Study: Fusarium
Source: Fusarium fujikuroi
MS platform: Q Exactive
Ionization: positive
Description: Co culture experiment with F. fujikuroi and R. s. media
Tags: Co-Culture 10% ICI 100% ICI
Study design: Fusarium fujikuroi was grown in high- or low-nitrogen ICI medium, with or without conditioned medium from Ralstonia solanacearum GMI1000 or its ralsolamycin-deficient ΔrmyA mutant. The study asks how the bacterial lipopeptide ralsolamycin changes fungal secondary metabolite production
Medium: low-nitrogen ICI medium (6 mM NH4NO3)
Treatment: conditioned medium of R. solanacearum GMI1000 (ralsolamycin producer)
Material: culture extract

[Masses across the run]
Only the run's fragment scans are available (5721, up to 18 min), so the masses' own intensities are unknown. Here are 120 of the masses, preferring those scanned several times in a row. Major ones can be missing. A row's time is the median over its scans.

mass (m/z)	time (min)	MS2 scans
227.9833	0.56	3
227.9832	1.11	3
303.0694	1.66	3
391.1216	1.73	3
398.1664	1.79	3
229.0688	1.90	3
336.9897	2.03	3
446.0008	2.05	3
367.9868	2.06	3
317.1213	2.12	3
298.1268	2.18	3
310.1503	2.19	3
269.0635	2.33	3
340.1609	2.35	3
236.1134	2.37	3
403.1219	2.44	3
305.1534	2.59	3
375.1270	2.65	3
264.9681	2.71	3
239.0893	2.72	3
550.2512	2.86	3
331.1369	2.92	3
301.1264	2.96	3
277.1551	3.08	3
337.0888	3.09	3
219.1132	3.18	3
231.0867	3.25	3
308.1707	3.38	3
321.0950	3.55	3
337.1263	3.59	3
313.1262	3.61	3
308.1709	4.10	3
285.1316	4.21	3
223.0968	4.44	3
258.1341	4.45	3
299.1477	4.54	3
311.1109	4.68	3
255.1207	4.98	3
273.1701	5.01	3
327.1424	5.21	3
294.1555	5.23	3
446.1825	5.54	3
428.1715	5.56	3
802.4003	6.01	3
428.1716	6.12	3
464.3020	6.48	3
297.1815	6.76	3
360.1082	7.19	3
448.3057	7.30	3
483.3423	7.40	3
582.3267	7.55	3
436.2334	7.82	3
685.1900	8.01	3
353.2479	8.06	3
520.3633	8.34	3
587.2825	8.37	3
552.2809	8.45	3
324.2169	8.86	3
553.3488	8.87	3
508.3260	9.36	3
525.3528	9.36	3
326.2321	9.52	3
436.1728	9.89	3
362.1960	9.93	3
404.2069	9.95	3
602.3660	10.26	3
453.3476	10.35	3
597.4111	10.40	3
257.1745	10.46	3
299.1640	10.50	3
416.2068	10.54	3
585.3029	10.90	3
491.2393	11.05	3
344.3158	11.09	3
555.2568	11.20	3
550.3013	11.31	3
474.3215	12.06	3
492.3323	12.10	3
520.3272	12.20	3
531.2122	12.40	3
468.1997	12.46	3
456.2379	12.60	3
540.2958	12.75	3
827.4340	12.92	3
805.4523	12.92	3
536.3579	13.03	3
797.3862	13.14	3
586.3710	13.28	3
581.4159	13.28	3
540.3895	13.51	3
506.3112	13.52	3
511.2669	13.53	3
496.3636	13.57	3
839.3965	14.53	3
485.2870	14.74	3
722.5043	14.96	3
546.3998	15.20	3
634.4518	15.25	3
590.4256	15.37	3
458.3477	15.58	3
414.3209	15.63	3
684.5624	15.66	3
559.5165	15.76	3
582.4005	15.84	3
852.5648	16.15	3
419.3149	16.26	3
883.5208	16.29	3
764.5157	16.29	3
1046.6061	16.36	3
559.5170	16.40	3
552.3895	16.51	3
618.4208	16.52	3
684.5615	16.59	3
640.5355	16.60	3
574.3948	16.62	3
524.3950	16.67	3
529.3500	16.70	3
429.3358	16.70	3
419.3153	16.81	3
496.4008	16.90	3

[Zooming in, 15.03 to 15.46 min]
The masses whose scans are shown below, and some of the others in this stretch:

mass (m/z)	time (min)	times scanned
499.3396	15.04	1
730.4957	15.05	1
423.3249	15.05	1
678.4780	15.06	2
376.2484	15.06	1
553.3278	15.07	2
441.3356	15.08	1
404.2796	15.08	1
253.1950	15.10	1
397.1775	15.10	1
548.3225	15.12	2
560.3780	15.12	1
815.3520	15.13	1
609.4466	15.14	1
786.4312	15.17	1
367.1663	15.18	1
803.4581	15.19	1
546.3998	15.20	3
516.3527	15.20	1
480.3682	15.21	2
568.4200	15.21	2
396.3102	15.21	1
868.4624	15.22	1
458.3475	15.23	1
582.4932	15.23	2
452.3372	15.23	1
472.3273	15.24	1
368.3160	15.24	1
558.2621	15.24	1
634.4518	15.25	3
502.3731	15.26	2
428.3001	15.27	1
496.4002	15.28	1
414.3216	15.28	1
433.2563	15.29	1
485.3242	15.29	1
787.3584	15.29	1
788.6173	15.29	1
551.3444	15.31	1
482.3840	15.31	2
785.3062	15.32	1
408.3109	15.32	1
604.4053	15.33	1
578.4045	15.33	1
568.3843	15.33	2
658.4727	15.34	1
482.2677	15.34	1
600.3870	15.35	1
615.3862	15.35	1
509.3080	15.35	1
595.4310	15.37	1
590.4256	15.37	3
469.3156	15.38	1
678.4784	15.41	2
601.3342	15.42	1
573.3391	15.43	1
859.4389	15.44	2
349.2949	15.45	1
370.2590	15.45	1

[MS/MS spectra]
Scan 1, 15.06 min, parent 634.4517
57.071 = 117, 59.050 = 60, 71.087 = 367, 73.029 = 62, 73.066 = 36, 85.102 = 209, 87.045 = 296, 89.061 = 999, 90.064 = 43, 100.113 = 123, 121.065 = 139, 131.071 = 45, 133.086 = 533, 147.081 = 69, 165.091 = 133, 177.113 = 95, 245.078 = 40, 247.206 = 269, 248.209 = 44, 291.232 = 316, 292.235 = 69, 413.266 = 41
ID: The ion is C33H64NO10+.
Annotated peaks: 57.071 C4H9+ | 71.087 C5H11+ | 73.029 C3H5O2+ | 85.102 C6H13+ | 87.045 C4H7O2+ | 89.061 C4H9O2+ | 121.065 C8H9O+ | 131.071 C6H11O3+ | 133.086 C6H13O3+ | 147.081 C10H11O+ | 165.091 C10H13O2+ | 177.113 C8H17O4+ | 247.206 C17H27O+ | 291.232 C19H31O2+

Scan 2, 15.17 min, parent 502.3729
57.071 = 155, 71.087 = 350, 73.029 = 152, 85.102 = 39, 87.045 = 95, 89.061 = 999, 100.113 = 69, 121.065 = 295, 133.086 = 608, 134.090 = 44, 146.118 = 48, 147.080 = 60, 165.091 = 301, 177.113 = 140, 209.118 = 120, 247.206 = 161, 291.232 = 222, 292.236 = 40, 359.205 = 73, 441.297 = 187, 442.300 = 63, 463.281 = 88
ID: Ion C27H52NO7+, likely [M+NH4]+ of C27H48O7; structure open. Class: Benzene and substituted derivatives.
Annotated peaks: 57.071 C4H9+ | 71.087 C5H11+ | 73.029 C3H5O2+ | 87.045 C4H7O2+ | 121.065 C8H9O+ | 147.080 C10H11O+ | 165.091 C10H13O2+ | 209.118 C12H17O3+ | 247.206 C17H27O+
Chance of each structure for C27H48O7 [M+NH4]+: CCCCCCC(C)(C)c1ccc(OCCOCCOCCOCCOCCOCCO)cc1 0.21 | CCCCCCCCCc1ccc(OCCOCCOCCOCCOCCOCCO)cc1 0.14 | something else 0.65

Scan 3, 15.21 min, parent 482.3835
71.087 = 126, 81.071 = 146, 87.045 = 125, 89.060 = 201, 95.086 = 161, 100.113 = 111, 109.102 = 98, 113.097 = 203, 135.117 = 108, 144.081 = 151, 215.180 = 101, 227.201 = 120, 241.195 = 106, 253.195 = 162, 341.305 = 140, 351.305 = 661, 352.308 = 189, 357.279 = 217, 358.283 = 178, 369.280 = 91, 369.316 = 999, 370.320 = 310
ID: Ion C28H52NO5+, likely [M+NH4]+ of C28H48O5; structure open. Class: Steroids and steroid derivatives.
Annotated peaks: 71.087 C5H11+ | 81.071 C6H9+ | 87.045 C4H7O2+ | 95.086 C7H11+ | 109.102 C8H13+ | 113.097 C7H13O+ | 135.117 C10H15+ | 215.180 C16H23+ | 227.201 C14H27O2+ | 241.195 C18H25+ | 253.195 C19H25+ | 341.305 C21H41O3+ | 351.305 C26H39+ | 369.280 C25H37O2+ | 369.316 C26H41O+

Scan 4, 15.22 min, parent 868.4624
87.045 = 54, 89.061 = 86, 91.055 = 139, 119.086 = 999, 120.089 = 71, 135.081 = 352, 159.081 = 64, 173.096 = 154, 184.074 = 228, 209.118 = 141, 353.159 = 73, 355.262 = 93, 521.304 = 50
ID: Low-mass fragments fit 135.081 C9H11O+, 119.086 C9H11+, 91.055 C7H7+, 87.045 C4H7O2+.

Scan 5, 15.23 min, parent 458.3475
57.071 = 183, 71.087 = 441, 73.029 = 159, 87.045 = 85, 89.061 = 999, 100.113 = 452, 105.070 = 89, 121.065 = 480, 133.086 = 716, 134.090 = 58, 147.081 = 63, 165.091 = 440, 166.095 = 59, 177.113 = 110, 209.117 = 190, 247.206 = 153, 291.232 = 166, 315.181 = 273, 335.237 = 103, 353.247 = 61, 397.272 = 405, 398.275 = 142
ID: The ion is C25H48NO6+.
Annotated peaks: 71.087 C5H11+ | 73.029 C3H5O2+ | 87.045 C4H7O2+ | 105.070 C8H9+ | 121.065 C8H9O+ | 147.081 C10H11O+ | 165.091 C10H13O2+ | 209.117 C12H17O3+ | 247.206 C17H27O+ | 315.181 C16H27O6+

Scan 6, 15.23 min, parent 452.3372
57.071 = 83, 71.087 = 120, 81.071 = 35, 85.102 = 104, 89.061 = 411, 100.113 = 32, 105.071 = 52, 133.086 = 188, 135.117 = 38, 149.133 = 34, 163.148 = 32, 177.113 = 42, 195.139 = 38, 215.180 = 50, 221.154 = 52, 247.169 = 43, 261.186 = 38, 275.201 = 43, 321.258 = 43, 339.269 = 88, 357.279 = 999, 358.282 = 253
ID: Ion C26H46NO5+, likely [M+NH4]+ of C26H42O5; structure open. Class: Steroids and steroid derivatives.
Annotated peaks: 71.087 C5H11+ | 85.102 C6H13+ | 105.071 C8H9+ | 215.180 C16H23+ | 221.154 C14H21O2+ | 247.169 C16H23O2+ | 275.201 C18H27O2+ | 321.258 C24H33+ | 339.269 C24H35O+ | 357.279 C24H37O2+
Chance of each structure for C26H42O5 [M+NH4]+: CC(=O)OC1CC2CC(O)CCC2(C)C2CCC3(C)C(C(C)CCC(=O)O)CCC3C12 0.11 | CC(=O)OC1CCC2(C)C(CCC3C2CC(O)C2(C)C(C(C)CCC(=O)O)CCC32)C1 0.10 | CC(=O)OC1CCC2(C)C(C1)CC(O)C1C2CCC2(C)C(C(C)CCC(=O)O)CCC12 0.09 | CC(=O)OC1CC2C(CCC3CC(O)CCC32C)C2CCC(C(C)CCC(=O)O)C12C 0.05 | something else 0.65

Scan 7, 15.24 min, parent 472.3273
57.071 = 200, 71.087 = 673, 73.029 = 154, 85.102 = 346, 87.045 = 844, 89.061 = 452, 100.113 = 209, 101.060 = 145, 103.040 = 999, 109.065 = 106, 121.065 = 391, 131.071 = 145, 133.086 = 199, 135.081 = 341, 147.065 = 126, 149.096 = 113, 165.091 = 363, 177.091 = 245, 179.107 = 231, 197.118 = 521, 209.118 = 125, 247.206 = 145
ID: The ion is C25H46NO7+.
Annotated peaks: 71.087 C5H11+ | 73.029 C3H5O2+ | 85.102 C6H13+ | 87.045 C4H7O2+ | 101.060 C5H9O2+ | 103.040 C4H7O3+ | 109.065 C7H9O+ | 121.065 C8H9O+ | 131.071 C6H11O3+ | 135.081 C9H11O+ | 147.065 C6H11O4+ | 149.096 C10H13O+ | 165.091 C10H13O2+ | 177.091 C11H13O2+ | 179.107 C11H15O2+ | 197.118 C11H17O3+ | 209.118 C12H17O3+ | 247.206 C17H27O+

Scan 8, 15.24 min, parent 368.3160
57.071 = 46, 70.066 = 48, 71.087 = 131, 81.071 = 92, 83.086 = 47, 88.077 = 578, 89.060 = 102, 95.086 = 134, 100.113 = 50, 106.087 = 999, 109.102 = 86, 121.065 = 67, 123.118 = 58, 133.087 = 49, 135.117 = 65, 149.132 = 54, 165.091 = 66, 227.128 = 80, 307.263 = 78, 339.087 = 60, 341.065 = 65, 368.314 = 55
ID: A weak lead: FA 18:2 amide of diethanolamine, C22H41NO3, [M+H]+.
Annotated peaks: 57.071 C4H9+ | 70.066 C4H8N+ | 71.087 C5H11+ | 81.071 C6H9+ | 83.086 C6H11+ | 88.077 C4H10NO+ | 95.086 C7H11+ | 100.113 C6H14N+ | 106.087 C4H12NO2+ | 109.102 C8H13+ | 121.065 C8H9O+ | 123.118 C9H15+ | 135.117 C10H15+ | 149.132 C11H17+ | 165.091 C10H13O2+ | 307.263 C20H35O2+ loss of C2H7NO | 368.314 C22H42NO3+ precursor

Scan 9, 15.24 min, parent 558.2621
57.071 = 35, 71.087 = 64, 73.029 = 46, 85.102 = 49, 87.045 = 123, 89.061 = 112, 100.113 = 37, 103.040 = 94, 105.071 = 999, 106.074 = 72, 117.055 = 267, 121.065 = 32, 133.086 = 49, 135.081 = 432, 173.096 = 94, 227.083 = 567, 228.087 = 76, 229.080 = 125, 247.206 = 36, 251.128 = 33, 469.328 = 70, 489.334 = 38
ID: Low-mass fragments fit 135.081 C9H11O+, 117.055 C5H9O3+, 105.071 C8H9+, 103.040 C4H7O3+, 89.061 C4H9O2+, 87.045 C4H7O2+.

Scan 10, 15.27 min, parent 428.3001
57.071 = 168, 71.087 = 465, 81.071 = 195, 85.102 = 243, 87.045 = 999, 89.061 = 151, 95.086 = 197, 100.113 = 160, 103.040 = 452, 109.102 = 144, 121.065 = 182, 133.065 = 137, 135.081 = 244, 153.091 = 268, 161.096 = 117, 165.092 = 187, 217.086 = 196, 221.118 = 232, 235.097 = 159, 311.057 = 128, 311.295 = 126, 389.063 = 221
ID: Ion C23H42NO6+, likely [M+NH4]+ of C23H38O6; structure open.
Annotated peaks: 71.087 C5H11+ | 81.071 C6H9+ | 85.102 C6H13+ | 87.045 C4H7O2+ | 95.086 C7H11+ | 103.040 C4H7O3+ | 109.102 C8H13+ | 121.065 C8H9O+ | 133.065 C9H9O+ | 135.081 C9H11O+ | 153.091 C9H13O2+ | 161.096 C11H13O+ | 165.092 C10H13O2+ | 217.086 C13H13O3+ | 221.118 C13H17O3+ | 235.097 C13H15O4+ | 311.295 C20H39O2+

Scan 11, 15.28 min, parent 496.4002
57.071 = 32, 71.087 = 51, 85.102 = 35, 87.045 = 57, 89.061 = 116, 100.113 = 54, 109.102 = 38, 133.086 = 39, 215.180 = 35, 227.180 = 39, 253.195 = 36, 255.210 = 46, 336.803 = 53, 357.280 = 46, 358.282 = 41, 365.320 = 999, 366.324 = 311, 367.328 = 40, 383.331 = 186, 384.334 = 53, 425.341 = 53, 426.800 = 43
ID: Ion C29H54NO5+, likely [M+NH4]+ of C29H50O5; structure open. Class: Steroids and steroid derivatives.
Annotated peaks: 71.087 C5H11+ | 87.045 C4H7O2+ | 255.210 C19H27+ | 365.320 C27H41+ | 383.331 C27H43O+ | 425.341 C29H45O2+

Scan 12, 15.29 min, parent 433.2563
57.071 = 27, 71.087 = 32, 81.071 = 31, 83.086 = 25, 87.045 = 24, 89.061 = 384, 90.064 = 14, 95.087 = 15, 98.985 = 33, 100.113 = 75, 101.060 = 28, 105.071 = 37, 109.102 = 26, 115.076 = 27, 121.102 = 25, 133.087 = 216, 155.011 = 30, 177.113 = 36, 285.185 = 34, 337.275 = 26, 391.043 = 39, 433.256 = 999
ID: Appears at about the same time as scan 10, and together they fit one molecule, C23H38O6, as [M+NH4]+ there and [M+Na]+ here. The ion is then C23H38NaO6+.
Annotated peaks: 71.087 C5H11+ | 81.071 C6H9+ | 83.086 C6H11+ | 87.045 C4H7O2+ | 101.060 C5H9O2+ | 105.071 C8H9+ | 109.102 C8H13+ | 115.076 C6H11O2+ | 121.102 C9H13+ | 285.185 C17H26NaO2+ | 337.275 C21H37O3+ loss of C2HNaO3 | 433.256 C23H38NaO6+ precursor

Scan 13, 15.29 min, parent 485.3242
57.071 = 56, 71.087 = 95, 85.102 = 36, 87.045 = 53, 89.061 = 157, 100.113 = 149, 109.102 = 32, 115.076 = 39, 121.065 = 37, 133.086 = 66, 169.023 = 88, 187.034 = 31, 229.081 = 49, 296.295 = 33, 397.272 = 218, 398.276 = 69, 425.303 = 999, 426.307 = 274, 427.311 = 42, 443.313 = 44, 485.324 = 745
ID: Ion C28H46NaO5+, likely [M+Na]+ of C28H46O5; structure open.
Annotated peaks: 71.087 C5H11+ | 87.045 C4H7O2+ | 397.272 C24H38NaO3+ loss of C4H8O2 | 425.303 C26H42NaO3+ loss of C2H4O2 | 443.313 C26H44NaO4+ loss of C2H2O | 485.324 C28H46NaO5+ precursor

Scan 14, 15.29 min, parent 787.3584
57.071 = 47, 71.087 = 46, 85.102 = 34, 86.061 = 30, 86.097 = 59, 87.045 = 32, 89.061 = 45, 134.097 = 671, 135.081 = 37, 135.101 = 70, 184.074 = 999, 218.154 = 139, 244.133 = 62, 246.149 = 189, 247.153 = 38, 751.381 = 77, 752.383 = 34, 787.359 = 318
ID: Low-mass fragments fit 134.097 C9H12N+, 86.097 C5H12N+.

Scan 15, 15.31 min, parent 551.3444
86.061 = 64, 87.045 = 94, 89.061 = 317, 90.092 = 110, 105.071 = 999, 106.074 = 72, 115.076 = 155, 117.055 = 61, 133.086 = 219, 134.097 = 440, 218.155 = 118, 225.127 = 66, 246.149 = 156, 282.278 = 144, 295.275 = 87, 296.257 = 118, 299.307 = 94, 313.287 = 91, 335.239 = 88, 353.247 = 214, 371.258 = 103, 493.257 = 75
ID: Low-mass fragments fit 134.097 C9H12N+, 133.086 C6H13O3+, 117.055 C5H9O3+, 115.076 C6H11O2+, 105.071 C8H9+, 90.092 C4H12NO+, 89.061 C4H9O2+, 87.045 C4H7O2+, 86.061 C4H8NO+. Possible markers: 133.086 (polyethylene glycol unit), 89.061 (polyethylene glycol unit).

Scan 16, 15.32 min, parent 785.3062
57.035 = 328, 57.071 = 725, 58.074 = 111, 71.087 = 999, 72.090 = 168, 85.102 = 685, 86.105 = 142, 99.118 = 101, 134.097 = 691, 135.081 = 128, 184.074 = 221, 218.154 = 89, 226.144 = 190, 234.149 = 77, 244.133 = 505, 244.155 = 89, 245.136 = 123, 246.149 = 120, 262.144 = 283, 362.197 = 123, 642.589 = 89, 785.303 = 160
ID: Low-mass fragments fit 135.081 C9H11O+, 134.097 C9H12N+, 99.118 C7H15+, 85.102 C6H13+.

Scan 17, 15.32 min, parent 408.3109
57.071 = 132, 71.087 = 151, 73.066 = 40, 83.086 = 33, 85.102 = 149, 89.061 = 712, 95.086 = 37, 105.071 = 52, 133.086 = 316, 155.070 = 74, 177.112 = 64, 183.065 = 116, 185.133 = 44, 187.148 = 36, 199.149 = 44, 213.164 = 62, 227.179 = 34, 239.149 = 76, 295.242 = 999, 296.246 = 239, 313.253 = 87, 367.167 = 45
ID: Ion formula probably C24H42NO4+.
Annotated peaks: 57.071 C4H9+ | 71.087 C5H11+ | 73.066 C4H9O+ | 85.102 C6H13+ | 105.071 C8H9+ | 155.070 C8H11O3+ | 183.065 C9H11O4+ | 185.133 C14H17+ | 199.149 C15H19+ | 213.164 C16H21+ | 295.242 C22H31+ | 313.253 C22H33O+

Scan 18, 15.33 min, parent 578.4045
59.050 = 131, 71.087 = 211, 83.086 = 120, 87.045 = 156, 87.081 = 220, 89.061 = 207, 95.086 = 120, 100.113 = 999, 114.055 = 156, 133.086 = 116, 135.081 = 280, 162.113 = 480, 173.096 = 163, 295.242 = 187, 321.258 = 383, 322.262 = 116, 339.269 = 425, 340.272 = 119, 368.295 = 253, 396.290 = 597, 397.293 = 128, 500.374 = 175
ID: Ion formula probably C33H56NO7+. Another ion of the same compound would help confirm this.
Annotated peaks: 59.050 C3H7O+ | 71.087 C5H11+ | 83.086 C6H11+ | 87.045 C4H7O2+ | 87.081 C5H11O+ | 95.086 C7H11+ | 100.113 C6H14N+ | 114.055 C5H8NO2+ | 135.081 C9H11O+ | 162.113 C7H16NO3+ | 173.096 C12H13O+ | 295.242 C22H31+ | 339.269 C24H35O+ | 368.295 C25H38NO+ | 396.290 C23H40O5+• | 500.374 C31H50NO4+ loss of C2H6O3

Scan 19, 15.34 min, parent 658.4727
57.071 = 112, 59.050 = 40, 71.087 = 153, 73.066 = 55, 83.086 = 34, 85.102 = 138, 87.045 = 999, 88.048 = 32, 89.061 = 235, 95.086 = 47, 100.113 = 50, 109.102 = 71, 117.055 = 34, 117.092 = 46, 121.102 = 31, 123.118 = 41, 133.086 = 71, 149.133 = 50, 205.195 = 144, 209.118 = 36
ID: Ion C32H68NO12+, likely [M+NH4]+ of C32H64O12; structure open.
Annotated peaks: 57.071 C4H9+ | 71.087 C5H11+ | 73.066 C4H9O+ | 85.102 C6H13+ | 87.045 C4H7O2+ | 89.061 C4H9O2+ | 95.086 C7H11+ | 109.102 C8H13+ | 117.092 C6H13O2+ | 123.118 C9H15+ | 133.086 C6H13O3+ | 149.133 C11H17+ | 205.195 C15H25+
Chance of each structure for C32H64O12 [M+NH4]+: CCCCCCCCCCOCCOCCOCCOCCOCCOCCOCCOCCOCCOCCOC(C)=O 0.14 | CCCCCCCCCCOCCOCCOCCOCCOCCOCCOCCOCCOCCOCCC(=O)OC 0.08 | something else 0.78

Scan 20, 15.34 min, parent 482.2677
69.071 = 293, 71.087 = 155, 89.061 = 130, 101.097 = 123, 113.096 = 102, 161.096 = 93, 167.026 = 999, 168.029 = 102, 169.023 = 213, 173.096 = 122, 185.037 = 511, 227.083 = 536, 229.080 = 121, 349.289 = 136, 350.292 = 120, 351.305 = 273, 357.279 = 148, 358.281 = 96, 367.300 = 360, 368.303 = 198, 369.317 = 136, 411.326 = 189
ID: Ion C26H41ClNO5+, likely [M+NH4]+ of C26H37ClO5; structure open.
Annotated peaks: 69.071 C5H9+ | 71.087 C5H11+ | 101.097 C6H13O+ | 113.096 C7H13O+ | 161.096 C11H13O+ | 167.026 C9H8ClO+ | 173.096 C12H13O+ | 185.037 C9H10ClO2+ | 227.083 C12H16ClO2+ | 357.279 C24H37O2+

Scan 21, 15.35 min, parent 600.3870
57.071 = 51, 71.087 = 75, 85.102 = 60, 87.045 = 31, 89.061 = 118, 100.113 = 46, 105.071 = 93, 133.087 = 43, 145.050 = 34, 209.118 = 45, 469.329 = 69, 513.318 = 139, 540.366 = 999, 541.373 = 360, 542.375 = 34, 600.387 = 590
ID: Ion formula probably C33H55NNaO7+.
Annotated peaks: 57.071 C4H9+ | 71.087 C5H11+ | 85.102 C6H13+ | 100.113 C6H14N+ | 105.071 C8H9+ | 209.118 C12H17O3+ | 469.329 C28H46NaO4+ | 513.318 C29H46NaO6+ loss of C4H9NO | 540.366 C31H51NNaO5+ loss of C2H4O2 | 541.373 C31H52NNaO5+• | 600.387 C33H55NNaO7+ precursor

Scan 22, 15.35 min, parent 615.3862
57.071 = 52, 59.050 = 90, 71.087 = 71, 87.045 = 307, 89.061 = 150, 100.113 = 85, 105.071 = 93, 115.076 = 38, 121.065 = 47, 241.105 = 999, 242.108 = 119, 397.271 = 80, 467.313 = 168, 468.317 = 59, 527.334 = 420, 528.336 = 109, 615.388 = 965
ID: Ion formula probably C34H56NaO8+.
Annotated peaks: 71.087 C5H11+ | 87.045 C4H7O2+ | 105.071 C8H9+ | 121.065 C8H9O+ | 241.105 C10H18NaO5+ | 397.271 C24H38NaO3+ | 467.313 C28H44NaO4+ | 527.334 C30H48NaO6+ loss of C4H8O2 | 615.388 C34H56NaO8+ precursor

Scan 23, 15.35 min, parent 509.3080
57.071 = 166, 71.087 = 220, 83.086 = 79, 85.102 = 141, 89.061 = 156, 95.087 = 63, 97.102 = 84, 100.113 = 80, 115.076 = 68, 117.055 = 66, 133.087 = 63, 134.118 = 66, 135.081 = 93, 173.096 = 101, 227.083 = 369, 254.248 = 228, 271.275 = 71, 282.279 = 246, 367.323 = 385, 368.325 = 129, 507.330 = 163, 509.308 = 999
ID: Low-mass fragments fit 135.081 C9H11O+, 134.118 C6H16NO2+, 133.087 C6H13O3+, 117.055 C5H9O3+, 115.076 C6H11O2+, 100.113 C6H14N+, 97.102 C7H13+, 95.087 C7H11+, 89.061 C4H9O2+, 85.102 C6H13+, 83.086 C6H11+. Possible markers: 133.087 (polyethylene glycol unit), 89.061 (polyethylene glycol unit).

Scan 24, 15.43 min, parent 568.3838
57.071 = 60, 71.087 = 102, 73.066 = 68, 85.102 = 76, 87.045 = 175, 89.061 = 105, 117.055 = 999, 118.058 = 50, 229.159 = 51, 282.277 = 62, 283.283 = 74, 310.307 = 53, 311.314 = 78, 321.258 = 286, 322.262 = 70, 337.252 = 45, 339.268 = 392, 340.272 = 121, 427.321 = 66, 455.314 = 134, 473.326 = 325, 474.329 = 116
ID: Ion C31H54NO8+, likely [M+NH4]+ of C31H50O8; structure open. Class: Steroids and steroid derivatives.
Annotated peaks: 71.087 C5H11+ | 73.066 C4H9O+ | 85.102 C6H13+ | 87.045 C4H7O2+ | 117.055 C5H9O3+ | 229.159 C16H21O+ | 427.321 C28H43O3+ | 473.326 C29H45O5+

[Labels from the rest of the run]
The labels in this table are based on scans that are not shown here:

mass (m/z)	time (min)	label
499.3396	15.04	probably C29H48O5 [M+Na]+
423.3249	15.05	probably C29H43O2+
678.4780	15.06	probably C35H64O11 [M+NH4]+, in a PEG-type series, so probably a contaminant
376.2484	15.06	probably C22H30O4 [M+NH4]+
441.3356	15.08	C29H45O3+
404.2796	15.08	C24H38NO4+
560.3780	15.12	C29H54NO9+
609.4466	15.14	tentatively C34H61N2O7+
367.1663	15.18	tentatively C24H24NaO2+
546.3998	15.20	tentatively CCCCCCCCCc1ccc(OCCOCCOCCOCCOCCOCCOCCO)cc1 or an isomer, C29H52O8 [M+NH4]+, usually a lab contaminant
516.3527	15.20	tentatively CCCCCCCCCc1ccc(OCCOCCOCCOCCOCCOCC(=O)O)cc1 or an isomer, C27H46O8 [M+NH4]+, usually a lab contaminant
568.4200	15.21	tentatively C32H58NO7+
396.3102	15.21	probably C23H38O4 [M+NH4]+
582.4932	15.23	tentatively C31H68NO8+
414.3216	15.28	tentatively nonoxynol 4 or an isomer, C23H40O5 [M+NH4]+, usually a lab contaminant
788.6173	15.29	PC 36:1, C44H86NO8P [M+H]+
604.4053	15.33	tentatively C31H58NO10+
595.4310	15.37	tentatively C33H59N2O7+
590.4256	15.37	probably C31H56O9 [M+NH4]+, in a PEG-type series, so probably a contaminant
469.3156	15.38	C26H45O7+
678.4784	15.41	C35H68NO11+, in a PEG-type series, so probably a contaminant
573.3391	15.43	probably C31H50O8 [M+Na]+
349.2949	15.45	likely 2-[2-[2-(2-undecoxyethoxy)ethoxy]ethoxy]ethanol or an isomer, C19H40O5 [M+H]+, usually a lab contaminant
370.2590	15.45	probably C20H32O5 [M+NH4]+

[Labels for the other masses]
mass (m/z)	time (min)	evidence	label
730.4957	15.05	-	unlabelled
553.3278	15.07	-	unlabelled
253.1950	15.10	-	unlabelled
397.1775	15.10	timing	probably [M+K]+ of the molecule that gives 376.2484 (C22H30O4)
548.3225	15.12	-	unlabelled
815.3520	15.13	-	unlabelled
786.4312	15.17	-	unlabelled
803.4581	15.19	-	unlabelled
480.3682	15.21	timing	probably [M+NH4]+ of the molecule that gives 485.3242 (C28H46O5)
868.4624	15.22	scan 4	unlabelled
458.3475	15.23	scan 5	C25H48NO6+
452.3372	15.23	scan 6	probably C26H42O5 [M+NH4]+
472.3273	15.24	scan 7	C25H46NO7+
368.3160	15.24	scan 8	tentatively FA 18:2 amide of diethanolamine, C22H41NO3 [M+H]+, usually a lab contaminant
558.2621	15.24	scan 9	unlabelled
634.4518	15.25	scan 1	C33H64NO10+, in a PEG-type series, so probably a contaminant
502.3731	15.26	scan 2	probably C27H48O7 [M+NH4]+, in a PEG-type series, so probably a contaminant
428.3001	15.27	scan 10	probably C23H38O6 [M+NH4]+
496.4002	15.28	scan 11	probably C29H50O5 [M+NH4]+
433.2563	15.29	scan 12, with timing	probably [M+Na]+ of the molecule that gives 428.3001 (C23H38O6)
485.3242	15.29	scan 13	probably C28H46O5 [M+Na]+
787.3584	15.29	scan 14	unlabelled
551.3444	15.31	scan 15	unlabelled
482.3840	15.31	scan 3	probably C28H48O5 [M+NH4]+
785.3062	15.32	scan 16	unlabelled
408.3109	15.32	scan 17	tentatively C24H42NO4+
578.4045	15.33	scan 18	tentatively C33H56NO7+
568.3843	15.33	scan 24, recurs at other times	probably C31H50O8 [M+NH4]+ (perhaps background, or a peak's tail)
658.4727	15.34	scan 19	probably C32H64O12 [M+NH4]+
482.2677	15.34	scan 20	probably C26H37ClO5 [M+NH4]+
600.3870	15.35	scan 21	tentatively C33H55NNaO7+
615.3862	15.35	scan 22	tentatively C34H56NaO8+
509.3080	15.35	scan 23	unlabelled
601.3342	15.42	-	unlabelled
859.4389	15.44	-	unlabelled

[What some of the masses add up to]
- At 15.06 min, 2 masses probably come from one molecule, C22H30O4: 376.2484 [M+NH4]+ and 397.1775 [M+K]+.
- At 15.27 min, 2 masses probably come from one molecule, C23H38O6: 428.3001 [M+NH4]+ and 433.2563 [M+Na]+.
- At 15.29 min, 2 masses probably come from one molecule, C28H46O5: 485.3242 [M+Na]+ and 480.3682 [M+NH4]+.